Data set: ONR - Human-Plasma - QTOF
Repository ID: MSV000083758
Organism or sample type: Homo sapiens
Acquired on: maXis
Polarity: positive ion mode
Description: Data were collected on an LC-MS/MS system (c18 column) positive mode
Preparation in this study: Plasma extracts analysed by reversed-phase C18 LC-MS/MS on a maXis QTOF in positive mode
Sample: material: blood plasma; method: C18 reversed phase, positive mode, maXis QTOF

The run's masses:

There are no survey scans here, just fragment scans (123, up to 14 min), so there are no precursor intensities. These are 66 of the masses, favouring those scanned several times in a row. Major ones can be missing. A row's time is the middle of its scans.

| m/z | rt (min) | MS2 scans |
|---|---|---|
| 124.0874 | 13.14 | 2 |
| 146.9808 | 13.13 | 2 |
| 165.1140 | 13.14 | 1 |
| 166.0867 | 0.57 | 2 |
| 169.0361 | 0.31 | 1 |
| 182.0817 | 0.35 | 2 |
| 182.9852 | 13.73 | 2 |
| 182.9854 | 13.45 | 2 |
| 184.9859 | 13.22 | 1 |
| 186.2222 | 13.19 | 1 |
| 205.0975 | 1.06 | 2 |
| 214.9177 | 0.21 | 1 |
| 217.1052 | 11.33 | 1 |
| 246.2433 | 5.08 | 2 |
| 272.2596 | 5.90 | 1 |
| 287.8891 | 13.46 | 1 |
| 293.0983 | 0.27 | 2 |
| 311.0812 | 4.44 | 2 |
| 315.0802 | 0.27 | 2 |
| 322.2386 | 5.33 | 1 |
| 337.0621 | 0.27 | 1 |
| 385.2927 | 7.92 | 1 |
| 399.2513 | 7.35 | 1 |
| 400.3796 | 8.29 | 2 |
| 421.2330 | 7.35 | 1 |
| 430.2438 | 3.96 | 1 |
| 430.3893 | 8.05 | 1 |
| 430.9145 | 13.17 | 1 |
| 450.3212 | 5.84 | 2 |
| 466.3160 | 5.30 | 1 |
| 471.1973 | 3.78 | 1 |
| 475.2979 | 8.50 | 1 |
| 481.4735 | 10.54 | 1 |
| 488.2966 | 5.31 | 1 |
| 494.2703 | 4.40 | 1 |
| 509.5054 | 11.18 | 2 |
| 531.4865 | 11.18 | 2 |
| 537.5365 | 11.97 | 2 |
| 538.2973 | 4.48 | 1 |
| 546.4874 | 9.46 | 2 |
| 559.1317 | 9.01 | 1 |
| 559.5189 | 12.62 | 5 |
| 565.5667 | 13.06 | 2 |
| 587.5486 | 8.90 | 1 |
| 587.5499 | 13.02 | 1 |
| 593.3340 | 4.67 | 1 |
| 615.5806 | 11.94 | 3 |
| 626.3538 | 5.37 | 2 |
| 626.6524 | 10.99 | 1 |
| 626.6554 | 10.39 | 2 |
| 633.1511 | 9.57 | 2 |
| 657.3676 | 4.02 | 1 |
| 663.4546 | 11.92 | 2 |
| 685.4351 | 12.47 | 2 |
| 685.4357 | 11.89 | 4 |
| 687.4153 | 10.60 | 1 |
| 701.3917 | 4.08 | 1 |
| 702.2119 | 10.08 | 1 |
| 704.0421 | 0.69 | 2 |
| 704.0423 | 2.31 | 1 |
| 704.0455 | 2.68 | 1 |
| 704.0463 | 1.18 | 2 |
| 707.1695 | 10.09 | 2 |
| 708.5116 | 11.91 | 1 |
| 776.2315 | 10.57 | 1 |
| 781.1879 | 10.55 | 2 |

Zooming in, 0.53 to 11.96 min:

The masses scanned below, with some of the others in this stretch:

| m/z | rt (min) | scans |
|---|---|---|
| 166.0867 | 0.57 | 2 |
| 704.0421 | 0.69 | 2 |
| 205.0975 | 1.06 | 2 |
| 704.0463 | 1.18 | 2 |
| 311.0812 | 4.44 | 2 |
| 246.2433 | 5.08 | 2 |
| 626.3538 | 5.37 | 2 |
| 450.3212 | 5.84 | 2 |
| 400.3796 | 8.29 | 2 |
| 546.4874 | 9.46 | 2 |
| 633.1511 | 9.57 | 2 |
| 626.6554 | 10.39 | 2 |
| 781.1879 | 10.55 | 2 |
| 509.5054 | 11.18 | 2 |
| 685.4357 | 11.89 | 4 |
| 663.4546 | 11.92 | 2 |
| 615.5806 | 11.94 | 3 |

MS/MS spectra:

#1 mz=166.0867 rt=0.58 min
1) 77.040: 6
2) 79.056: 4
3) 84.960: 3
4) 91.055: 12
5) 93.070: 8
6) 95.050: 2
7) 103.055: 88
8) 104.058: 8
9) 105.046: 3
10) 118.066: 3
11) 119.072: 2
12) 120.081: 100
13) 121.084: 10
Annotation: Putatively Phenylalanine (C9H11NO2, [M+H]+): c1cccc(CC(N)C(=O)O)c1.
Peaks:
91.055 = C7H7+ benzyl/tropylium
93.070 = C7H9+ from *Cc1ccccc1
95.050 = C6H7O+
103.055 = C8H7+
118.066 = C8H8N+
120.081 = C8H10N+ phenylalanine immonium

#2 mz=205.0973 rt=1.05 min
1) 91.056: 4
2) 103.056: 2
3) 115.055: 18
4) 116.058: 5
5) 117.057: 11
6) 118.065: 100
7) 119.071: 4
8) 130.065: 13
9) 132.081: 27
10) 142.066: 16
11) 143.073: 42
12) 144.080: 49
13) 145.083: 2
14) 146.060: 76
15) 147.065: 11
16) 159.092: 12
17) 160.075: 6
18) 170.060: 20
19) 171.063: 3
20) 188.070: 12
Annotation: Putatively Tryptophan (C11H12N2O2, [M+H]+): NC(Cc1c[nH]c2ccccc12)C(=O)O.
Peaks:
115.055 = C9H7+
117.057 = C8H7N+•
118.065 = C8H8N+ from *c1c[nH]c2ccccc12
130.065 = C9H8N+ indolylmethyl (quinolinium)
132.081 = C9H10N+ from *Cc1c[nH]c2ccccc12
142.066 = C10H8N+
143.073 = C10H9N+•
144.080 = C10H10N+
146.060 = C9H8NO+
159.092 = C10H11N2+ tryptophan immonium
170.060 = C11H8NO+
188.070 = C11H10NO2+

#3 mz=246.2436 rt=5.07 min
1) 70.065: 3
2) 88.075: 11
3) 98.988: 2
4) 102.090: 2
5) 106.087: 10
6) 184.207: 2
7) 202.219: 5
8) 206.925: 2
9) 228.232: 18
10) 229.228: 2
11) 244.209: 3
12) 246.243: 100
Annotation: Ion formula C14H32NO2+; adduct and structure open. Confidence 1.00.
Peaks:
184.207 = C12H26N+
228.232 = C14H30NO+
246.243 = precursor

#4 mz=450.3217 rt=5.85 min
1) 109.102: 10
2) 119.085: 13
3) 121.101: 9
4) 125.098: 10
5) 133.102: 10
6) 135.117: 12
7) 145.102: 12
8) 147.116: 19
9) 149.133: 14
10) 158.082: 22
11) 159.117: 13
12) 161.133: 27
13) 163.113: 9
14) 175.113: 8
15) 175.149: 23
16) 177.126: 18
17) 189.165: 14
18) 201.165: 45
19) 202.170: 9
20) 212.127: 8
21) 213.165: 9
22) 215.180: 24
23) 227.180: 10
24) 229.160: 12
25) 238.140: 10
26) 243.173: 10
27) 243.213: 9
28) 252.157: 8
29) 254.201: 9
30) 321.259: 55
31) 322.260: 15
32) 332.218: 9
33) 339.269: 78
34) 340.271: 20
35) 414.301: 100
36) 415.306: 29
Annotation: Formula C26H43NO5, ion [M+H]+. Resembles Glycoursodeoxycholic acid (CC(CCC(=O)NCC(=O)O)C1CCC2C3C(O)CC4CC(O)CCC4(C)C3CCC12C) but not peak for peak; possibly an isomer. The spectrum does not separate it from glycodeoxycholic acid (CC(CCC(=O)NCC(=O)O)C1CCC2C3CCC4CC(O)CCC4(C)C3CC(O)C12C).
Peaks:
109.102 = C8H13+
119.085 = C9H11+
121.101 = C9H13+
133.102 = C10H13+
135.117 = C10H15+
145.102 = C11H13+
147.116 = C11H15+
149.133 = C11H17+
158.082 = C7H12NO3+
159.117 = C12H15+
161.133 = C12H17+
163.113 = C11H15O+
175.113 = C12H15O+
175.149 = C13H19+
189.165 = C14H21+
201.165 = C15H21+
213.165 = C16H21+
215.180 = C16H23+
227.180 = C17H23+
229.160 = C16H21O+
321.259 = C24H33+
339.269 = C24H35O+
414.301 = C26H40NO3+

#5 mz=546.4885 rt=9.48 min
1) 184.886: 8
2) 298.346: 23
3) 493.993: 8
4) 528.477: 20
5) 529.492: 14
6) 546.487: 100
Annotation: Ion formula C35H64NO3+; adduct and structure open. Confidence 0.91.
Peaks:
298.346 = C20H44N+
528.477 = C35H62NO2+
546.487 = precursor

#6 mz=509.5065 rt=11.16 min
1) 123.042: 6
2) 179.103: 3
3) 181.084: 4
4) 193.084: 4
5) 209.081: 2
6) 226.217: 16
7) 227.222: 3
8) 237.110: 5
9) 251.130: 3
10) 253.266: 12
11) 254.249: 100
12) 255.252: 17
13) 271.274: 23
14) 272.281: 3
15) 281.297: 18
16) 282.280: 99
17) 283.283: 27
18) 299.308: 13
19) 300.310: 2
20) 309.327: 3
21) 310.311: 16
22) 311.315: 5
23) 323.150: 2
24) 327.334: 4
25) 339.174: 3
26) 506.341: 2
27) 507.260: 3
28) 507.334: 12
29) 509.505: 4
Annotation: C32H65N2O2+; most likely C32H64N2O2 as [M+H]+. No structure assigned. Confidence 0.95.
Possible structures for C32H64N2O2 [M+H]+ (probability):
N-[2-(tetradecanoylamino)ethyl]hexadecanamide, CCCCCCCCCCCCCCCC(=O)NCCNC(=O)CCCCCCCCCCCCC 0.50
something else 0.50
Peaks:
226.217 = C14H28NO+
254.249 = C16H32NO+
271.274 = C16H35N2O+
281.297 = C18H37N2+
282.280 = C18H36NO+
299.308 = C18H39N2O+
310.311 = C20H40NO+
509.505 = precursor

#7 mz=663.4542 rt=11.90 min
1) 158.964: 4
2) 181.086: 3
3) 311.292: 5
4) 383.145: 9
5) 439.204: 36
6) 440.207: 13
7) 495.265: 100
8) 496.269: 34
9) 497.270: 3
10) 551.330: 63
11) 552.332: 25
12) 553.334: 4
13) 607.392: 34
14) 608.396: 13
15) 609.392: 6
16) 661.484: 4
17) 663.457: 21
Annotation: Putatively Tris(2,4-di-tert-butylphenyl)phosphate (C42H63O4P, [M+H]+): c1(C(C)(C)C)cc(C(C)(C)C)ccc1OP(=O)(Oc1ccc(C(C)(C)C)cc1C(C)(C)C)Oc1ccc(C(C)(C)C)cc1C(C)(C)C.
Peaks:
439.204 = C26H32O4P+
495.265 = C30H40O4P+
551.330 = C34H48O4P+
607.392 = C38H56O4P+
663.457 = precursor

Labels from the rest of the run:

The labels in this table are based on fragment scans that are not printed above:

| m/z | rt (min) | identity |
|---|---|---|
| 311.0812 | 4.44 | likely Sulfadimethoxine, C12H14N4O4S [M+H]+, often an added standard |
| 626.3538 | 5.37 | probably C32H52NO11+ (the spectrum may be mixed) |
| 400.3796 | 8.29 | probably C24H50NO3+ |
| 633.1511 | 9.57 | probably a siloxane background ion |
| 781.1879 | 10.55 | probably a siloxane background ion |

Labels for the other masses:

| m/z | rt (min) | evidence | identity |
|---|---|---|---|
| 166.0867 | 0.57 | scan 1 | putatively Phenylalanine, C9H11NO2 [M+H]+ |
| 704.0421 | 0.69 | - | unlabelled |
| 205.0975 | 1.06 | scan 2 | putatively Tryptophan, C11H12N2O2 [M+H]+ |
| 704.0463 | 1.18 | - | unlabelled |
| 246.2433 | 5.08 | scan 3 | C14H32NO2+ |
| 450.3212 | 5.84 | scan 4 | tentatively Glycoursodeoxycholic acid or an isomer, C26H43NO5 [M+H]+ |
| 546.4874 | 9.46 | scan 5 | C35H64NO3+ |
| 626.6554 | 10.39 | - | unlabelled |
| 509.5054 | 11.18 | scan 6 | probably C32H64N2O2 [M+H]+ |
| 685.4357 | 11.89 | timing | probably [M+Na]+ of the molecule that gives 663.4546 (putatively Tris(2,4-di-tert-butylphenyl)phosphate), usually a lab contaminant |
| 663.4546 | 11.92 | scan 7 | putatively Tris(2,4-di-tert-butylphenyl)phosphate, C42H63O4P [M+H]+, usually a lab contaminant |
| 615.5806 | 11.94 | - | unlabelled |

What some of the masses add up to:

- At 11.92 min, 2 masses probably come from one molecule, putatively Tris(2,4-di-tert-butylphenyl)phosphate (C42H63O4P), usually a lab contaminant: 663.4546 [M+H]+ and 685.4357 [M+Na]+.